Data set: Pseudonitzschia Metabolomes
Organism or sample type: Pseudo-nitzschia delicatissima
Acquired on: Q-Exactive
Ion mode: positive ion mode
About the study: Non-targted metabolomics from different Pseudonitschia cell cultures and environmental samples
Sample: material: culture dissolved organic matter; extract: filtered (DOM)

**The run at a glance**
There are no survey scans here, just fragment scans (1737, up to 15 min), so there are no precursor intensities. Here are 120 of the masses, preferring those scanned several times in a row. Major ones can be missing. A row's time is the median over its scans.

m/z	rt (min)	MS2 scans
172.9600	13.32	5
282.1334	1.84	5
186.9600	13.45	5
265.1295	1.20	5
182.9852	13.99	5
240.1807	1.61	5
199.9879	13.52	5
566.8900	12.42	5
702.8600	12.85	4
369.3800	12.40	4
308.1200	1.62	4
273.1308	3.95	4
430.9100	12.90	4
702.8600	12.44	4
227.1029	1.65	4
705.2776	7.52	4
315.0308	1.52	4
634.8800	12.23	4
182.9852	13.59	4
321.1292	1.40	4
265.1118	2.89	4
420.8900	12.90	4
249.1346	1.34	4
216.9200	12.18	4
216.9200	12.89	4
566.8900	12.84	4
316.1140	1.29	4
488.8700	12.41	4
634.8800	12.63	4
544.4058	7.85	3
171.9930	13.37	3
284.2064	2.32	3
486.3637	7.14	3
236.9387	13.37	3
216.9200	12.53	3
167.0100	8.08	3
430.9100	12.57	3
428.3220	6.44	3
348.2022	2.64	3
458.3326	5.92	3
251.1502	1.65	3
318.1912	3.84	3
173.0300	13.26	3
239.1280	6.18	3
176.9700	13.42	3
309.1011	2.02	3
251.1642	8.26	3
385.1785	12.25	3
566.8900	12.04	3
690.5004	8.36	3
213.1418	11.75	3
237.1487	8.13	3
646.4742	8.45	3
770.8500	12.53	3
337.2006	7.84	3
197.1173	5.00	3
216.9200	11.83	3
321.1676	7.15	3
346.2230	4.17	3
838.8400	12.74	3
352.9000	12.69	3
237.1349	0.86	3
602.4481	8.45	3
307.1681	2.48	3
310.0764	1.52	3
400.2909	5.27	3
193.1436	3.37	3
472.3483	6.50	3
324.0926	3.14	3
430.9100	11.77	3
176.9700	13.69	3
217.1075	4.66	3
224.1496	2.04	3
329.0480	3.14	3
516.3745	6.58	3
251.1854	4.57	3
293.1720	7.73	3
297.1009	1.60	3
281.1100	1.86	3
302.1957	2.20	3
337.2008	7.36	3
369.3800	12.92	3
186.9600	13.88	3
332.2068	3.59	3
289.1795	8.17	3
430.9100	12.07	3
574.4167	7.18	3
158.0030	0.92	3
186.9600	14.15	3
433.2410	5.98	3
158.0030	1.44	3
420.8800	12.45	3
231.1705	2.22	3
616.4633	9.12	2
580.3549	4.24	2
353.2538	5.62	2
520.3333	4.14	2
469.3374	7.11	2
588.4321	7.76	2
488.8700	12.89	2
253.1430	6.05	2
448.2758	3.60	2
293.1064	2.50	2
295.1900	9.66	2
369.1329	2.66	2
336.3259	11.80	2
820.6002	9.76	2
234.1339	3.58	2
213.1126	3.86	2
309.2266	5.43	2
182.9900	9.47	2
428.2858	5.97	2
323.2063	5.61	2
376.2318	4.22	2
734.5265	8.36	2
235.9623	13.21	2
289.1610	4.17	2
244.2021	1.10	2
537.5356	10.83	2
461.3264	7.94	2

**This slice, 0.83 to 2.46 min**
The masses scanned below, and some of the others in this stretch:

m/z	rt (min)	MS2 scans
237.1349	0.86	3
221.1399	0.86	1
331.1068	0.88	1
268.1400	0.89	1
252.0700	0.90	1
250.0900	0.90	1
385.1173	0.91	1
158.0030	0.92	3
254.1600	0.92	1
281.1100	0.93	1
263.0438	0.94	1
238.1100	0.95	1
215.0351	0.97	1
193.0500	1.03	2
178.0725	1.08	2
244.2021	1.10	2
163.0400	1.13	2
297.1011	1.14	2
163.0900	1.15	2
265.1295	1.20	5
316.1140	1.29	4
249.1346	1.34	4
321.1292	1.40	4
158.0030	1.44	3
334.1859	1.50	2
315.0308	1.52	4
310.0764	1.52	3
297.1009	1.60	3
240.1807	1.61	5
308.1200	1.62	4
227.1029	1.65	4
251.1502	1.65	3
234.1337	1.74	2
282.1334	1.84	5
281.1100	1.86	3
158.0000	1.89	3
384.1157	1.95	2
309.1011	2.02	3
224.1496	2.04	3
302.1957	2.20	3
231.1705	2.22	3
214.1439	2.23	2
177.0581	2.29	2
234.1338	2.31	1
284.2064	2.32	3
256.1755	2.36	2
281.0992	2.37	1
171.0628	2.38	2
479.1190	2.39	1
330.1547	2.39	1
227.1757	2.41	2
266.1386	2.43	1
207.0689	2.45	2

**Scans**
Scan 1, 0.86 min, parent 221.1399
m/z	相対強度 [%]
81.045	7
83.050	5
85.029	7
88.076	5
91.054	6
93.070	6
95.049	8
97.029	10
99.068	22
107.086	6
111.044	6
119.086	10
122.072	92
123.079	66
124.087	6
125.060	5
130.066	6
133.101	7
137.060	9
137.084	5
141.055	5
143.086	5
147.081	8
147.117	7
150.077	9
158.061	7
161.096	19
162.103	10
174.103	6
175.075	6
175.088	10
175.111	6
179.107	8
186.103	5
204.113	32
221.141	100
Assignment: Ion formula C11H17N4O+; adduct and structure open. This scan alone may not settle the call. Confidence 0.97.
Peak assignments:
- 221.141 C11H17N4O+ precursor
- 204.113 C11H14N3O+ (loss of NH3)
- 186.103 C11H12N3+ (loss of H2O + NH3)
- 175.088 C10H11N2O+ (loss of CH6N2)
- 174.103 C10H12N3+ (loss of CH5NO)
- 162.103 C9H12N3+ (loss of C2H5NO)
- 130.066 C9H8N+ (loss of C2H9N3O)
- 124.087 C6H10N3+ (loss of C5H7NO)
- 123.079 C6H9N3+•
- 122.072 C6H8N3+ (loss of C5H9NO)
- 119.086 C9H11+
- 107.086 C8H11+
- 95.049 C6H7O+
- 93.070 C7H9+
- 91.054 C7H7+
- 88.076 C4H10NO+
- 83.050 C5H7O+
- 81.045 C4H5N2+

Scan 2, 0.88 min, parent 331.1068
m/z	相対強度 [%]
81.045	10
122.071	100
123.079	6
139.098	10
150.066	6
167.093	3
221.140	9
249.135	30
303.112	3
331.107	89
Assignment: Tentative composition C12H19N4O5S+. Confidence 0.69.
Peak assignments:
- 331.107 C12H19N4O5S+ precursor
- 249.135 C12H17N4O2+ (loss of H2O3S)
- 221.140 C11H17N4O+
- 150.066 C7H8N3O+
- 139.098 C6H11N4+
- 122.071 C6H8N3+
- 81.045 C4H5N2+
Candidates for C12H18N4O5S [M+H]+, with the chance of each:
- CC(=C(CCO)S(=O)(=O)O)N(C=O)Cc1cnc(C)nc1N: 13%
- none of these: 87%

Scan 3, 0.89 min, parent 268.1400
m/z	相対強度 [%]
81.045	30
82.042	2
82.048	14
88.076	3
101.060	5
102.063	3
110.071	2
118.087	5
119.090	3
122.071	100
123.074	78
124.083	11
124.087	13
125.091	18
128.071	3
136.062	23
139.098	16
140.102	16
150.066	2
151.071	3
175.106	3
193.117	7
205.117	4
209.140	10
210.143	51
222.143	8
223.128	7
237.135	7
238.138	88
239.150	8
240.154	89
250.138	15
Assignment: Neutral losses: C5H7NO3 to 139.098. By mass alone: 139.098 C6H11N4+, 136.062 C5H6N5+, 124.087 C6H10N3+, 122.071 C6H8N3+, 118.087 C5H12NO2+, 81.045 C4H5N2+. No formula scored well. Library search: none.

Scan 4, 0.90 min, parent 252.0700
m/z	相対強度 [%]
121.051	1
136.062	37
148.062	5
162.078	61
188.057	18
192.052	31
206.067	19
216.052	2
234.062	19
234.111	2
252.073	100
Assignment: Likely formula C9H9N5O4 ([M+H]+, ion C9H10N5O4+). Confidence 0.77.
Peak assignments:
- 252.073 C9H10N5O4+ precursor
- 234.062 C9H8N5O3+ (loss of H2O)
- 206.067 C8H8N5O2+ (loss of CH2O2)
- 192.052 C7H6N5O2+ (loss of C2H4O2)
- 188.057 C8H6N5O+ (loss of CH2O2 + H2O)
- 162.078 C7H8N5+ (loss of C2H2O4)
- 148.062 C6H6N5+
- 136.062 C5H6N5+
Candidates for C9H9N5O4 [M+H]+, with the chance of each:
- 2-(9H-purin-6-ylamino)butanedioic acid, O=C(O)CC(Nc1ncnc2[nH]cnc12)C(=O)O: 18%
- none of these: 82%

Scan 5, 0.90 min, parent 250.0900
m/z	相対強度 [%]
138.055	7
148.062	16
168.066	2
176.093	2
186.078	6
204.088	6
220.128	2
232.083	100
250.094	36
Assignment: By mass alone: 138.055 C7H8NO2+. No formula scored well. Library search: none.

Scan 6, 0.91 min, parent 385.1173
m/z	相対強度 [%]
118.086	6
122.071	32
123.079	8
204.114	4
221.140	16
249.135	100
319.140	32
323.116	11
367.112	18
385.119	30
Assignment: By mass alone: 122.071 C6H8N3+, 118.086 C5H12NO2+. Ranked ion formulas (unconfirmed): C15H21N4O6S+, score 0.33. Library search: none.

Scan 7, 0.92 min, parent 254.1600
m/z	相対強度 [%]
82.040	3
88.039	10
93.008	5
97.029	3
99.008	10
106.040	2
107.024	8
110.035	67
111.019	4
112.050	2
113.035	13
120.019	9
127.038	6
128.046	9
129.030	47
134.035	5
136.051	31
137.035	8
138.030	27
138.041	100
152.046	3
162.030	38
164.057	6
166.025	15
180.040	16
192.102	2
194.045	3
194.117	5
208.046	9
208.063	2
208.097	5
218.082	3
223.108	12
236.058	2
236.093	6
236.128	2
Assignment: By mass alone: 138.030 C5H4N3O2+, 113.035 C4H5N2O2+, 110.035 C4H4N3O+. No formula scored well. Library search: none.

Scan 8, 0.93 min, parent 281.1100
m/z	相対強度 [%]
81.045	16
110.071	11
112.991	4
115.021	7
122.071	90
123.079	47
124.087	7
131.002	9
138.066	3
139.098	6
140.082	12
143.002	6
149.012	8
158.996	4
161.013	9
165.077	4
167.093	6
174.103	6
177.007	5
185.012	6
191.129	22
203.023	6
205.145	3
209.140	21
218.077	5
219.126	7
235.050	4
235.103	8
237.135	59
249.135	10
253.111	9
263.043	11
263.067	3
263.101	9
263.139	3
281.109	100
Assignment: By mass alone: 81.045 C4H5N2+. No formula scored well. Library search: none.

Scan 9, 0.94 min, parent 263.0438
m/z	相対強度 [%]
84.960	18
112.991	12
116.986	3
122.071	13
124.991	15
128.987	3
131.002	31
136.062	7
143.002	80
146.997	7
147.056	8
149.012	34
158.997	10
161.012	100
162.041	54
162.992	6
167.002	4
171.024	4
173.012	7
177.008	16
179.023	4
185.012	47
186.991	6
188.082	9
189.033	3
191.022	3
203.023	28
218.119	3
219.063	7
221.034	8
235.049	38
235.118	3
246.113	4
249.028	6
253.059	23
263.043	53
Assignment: Reads as metal adduct ion. Confidence 0.86.

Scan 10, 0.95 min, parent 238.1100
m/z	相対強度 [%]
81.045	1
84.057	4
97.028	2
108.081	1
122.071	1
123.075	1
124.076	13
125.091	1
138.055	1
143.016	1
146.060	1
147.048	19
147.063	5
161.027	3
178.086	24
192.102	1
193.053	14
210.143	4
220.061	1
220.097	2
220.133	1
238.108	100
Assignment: Likely formula C12H15NO4 ([M+H]+, ion C12H16NO4+).

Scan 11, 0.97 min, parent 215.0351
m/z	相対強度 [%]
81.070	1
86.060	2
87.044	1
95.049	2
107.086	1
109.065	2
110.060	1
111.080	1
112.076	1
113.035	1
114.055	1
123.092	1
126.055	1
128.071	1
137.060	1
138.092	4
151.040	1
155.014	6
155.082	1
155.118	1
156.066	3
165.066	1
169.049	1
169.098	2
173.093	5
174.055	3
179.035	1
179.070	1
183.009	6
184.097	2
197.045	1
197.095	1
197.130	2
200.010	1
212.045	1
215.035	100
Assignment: Likely formula C7H12O4S ([M+Na]+, ion C7H12NaO4S+).

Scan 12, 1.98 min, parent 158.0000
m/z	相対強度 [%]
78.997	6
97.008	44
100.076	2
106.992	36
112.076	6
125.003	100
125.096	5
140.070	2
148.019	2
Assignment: No formula scored well. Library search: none.

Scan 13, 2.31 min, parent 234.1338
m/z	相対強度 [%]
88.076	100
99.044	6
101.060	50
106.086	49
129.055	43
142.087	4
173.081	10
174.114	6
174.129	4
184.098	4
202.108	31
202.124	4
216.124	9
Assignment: Likely formula C10H19NO5 ([M+H]+, ion C10H20NO5+). Confidence 0.98.
Peak assignments:
- 216.124 C10H18NO4+ (loss of H2O)
- 202.108 C9H16NO4+ (loss of CH4O)
- 174.114 C8H16NO3+ (loss of C2H4O2)
- 173.081 C8H13O4+ (loss of C2H7NO)
- 129.055 C6H9O3+
- 106.086 C4H12NO2+
- 101.060 C5H9O2+
- 99.044 C5H7O2+
- 88.076 C4H10NO+

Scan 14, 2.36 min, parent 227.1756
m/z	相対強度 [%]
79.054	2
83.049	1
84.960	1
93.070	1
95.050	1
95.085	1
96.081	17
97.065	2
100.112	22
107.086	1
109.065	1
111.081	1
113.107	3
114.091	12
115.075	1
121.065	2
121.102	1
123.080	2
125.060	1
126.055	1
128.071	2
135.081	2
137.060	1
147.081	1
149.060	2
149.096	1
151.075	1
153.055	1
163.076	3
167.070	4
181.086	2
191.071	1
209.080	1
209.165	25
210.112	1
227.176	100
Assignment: Ion formula C12H23N2O2+; adduct and structure open. Confidence 0.99.
Peak assignments:
- 227.176 C12H23N2O2+ precursor
- 209.165 C12H21N2O+ (loss of H2O)
- 135.081 C9H11O+
- 128.071 C6H10NO2+ (loss of C6H13N)
- 123.080 C8H11O+
- 121.102 C9H13+
- 121.065 C8H9O+
- 114.091 C6H12NO+
- 113.107 C6H13N2+
- 107.086 C8H11+
- 100.112 C6H14N+
- 97.065 C6H9O+
- 96.081 C6H10N+
- 93.070 C7H9+
- 79.054 C6H7+

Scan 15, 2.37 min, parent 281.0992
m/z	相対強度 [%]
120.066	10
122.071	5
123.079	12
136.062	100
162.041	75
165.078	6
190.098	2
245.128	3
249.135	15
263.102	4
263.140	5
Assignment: Likely formula C10H12N6O4 ([M+H]+, ion C10H13N6O4+). Confidence 0.99.
Peak assignments:
- 165.078 C7H9N4O+
- 162.041 C6H4N5O+
- 136.062 C5H6N5+
- 123.079 C6H9N3+•
- 122.071 C6H8N3+
- 120.066 C4H10NO3+
Candidates for C10H12N6O4 [M+H]+, with the chance of each:
- 3-hydroxy-2-(7H-purin-6-ylcarbamoylamino)butanoic acid, CC(O)C(NC(=O)Nc1ncnc2nc[nH]c12)C(=O)O: 47%
- none of these: 53%

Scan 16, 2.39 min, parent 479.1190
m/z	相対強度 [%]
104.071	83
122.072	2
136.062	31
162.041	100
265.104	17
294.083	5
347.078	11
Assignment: Neutral losses: C5H8O4 to 347.078. By mass alone: 162.041 C6H4N5O+, 136.062 C5H6N5+, 104.071 C4H10NO2+. No formula scored well. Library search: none.

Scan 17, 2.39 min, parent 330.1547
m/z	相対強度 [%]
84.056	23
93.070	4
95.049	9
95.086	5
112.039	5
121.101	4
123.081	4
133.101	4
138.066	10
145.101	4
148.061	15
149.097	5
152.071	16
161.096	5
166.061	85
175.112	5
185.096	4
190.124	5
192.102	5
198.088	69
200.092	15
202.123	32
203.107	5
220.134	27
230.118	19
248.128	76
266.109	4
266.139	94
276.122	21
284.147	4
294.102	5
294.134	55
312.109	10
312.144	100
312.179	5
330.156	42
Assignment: Likely formula C15H23NO7 ([M+H]+, ion C15H24NO7+). Confidence 0.96.
Peak assignments:
- 330.156 C15H24NO7+ precursor
- 312.144 C15H22NO6+ (loss of H2O)
- 294.134 C15H20NO5+ (loss of 2 H2O)
- 266.139 C14H20NO4+ (loss of CH2O2 + H2O)
- 248.128 C14H18NO3+
- 230.118 C14H16NO2+
- 220.134 C13H18NO2+
- 203.107 C13H15O2+
- 202.123 C13H16NO+
- 198.088 C10H14O4+•
- 192.102 C11H14NO2+
- 190.124 C12H16NO+
- 175.112 C12H15O+
- 161.096 C11H13O+
- 152.071 C8H10NO2+
- 149.097 C10H13O+
- 148.061 C5H10NO4+
- 133.101 C10H13+
- 112.039 C5H6NO2+
- 95.086 C7H11+
- 95.049 C6H7O+
- 93.070 C7H9+

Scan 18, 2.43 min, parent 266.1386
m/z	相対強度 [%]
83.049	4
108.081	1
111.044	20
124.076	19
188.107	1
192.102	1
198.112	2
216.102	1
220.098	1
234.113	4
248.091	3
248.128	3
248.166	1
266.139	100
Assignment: Ion formula C14H20NO4+; adduct and structure open. Confidence 0.99.
Peak assignments:
- 266.139 C14H20NO4+ precursor
- 248.128 C14H18NO3+ (loss of H2O)
- 234.113 C13H16NO3+ (loss of CH4O)
- 220.098 C12H14NO3+ (loss of C2H6O)
- 198.112 C10H16NO3+ (loss of C4H4O)
- 188.107 C12H14NO+ (loss of C2H6O3)
- 124.076 C7H10NO+
- 111.044 C6H7O2+
- 83.049 C5H7O+

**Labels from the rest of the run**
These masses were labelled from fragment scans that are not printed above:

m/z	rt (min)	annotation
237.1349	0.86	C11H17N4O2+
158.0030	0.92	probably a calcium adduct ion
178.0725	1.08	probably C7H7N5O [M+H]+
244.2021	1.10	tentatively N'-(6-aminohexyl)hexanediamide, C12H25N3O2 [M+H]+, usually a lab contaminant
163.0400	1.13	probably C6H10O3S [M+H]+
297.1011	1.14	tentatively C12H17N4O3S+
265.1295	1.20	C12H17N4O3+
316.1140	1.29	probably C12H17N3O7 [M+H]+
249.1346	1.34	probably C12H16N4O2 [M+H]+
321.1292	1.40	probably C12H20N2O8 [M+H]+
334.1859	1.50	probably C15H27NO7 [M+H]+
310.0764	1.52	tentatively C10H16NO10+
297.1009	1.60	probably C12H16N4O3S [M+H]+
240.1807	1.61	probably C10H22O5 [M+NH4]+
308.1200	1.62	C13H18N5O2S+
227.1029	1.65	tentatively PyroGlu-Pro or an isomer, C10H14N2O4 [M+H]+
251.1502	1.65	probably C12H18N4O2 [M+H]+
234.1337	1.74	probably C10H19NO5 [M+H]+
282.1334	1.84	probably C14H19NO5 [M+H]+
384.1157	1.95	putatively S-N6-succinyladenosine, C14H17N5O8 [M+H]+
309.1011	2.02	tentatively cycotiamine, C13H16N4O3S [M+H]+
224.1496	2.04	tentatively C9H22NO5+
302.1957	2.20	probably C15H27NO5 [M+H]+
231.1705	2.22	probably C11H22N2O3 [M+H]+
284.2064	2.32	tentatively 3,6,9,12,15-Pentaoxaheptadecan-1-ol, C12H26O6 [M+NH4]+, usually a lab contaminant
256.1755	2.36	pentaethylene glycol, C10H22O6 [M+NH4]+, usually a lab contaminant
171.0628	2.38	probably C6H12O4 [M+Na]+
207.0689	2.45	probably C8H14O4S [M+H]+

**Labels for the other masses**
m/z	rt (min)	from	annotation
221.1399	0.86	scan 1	probably C11H17N4O+
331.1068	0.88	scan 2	tentatively C12H19N4O5S+
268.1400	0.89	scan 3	unknown
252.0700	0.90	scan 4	probably C9H9N5O4 [M+H]+
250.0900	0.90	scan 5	unknown
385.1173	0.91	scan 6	unknown
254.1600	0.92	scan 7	unknown
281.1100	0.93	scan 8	unknown
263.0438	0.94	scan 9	probably a metal adduct ion
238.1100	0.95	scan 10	probably C12H15NO4 [M+H]+
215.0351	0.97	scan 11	probably C7H12O4S [M+Na]+
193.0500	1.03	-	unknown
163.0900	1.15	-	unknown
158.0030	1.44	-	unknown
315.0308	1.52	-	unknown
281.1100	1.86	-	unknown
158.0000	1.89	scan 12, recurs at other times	unknown (perhaps background, or a peak's tail)
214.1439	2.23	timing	probably [M+H-NH3]+ of the molecule that gives 231.1705 (C11H22N2O3)
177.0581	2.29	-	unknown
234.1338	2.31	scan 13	probably C10H19NO5 [M+H]+
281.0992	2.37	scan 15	probably C10H12N6O4 [M+H]+
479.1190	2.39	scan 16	unknown
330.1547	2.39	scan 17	probably C15H23NO7 [M+H]+
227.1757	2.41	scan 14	C12H23N2O2+
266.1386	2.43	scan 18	C14H20NO4+

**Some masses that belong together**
- At 2.22 min, 2 masses probably come from one molecule, C11H22N2O3: 231.1705 [M+H]+ and 214.1439 [M+H-NH3]+.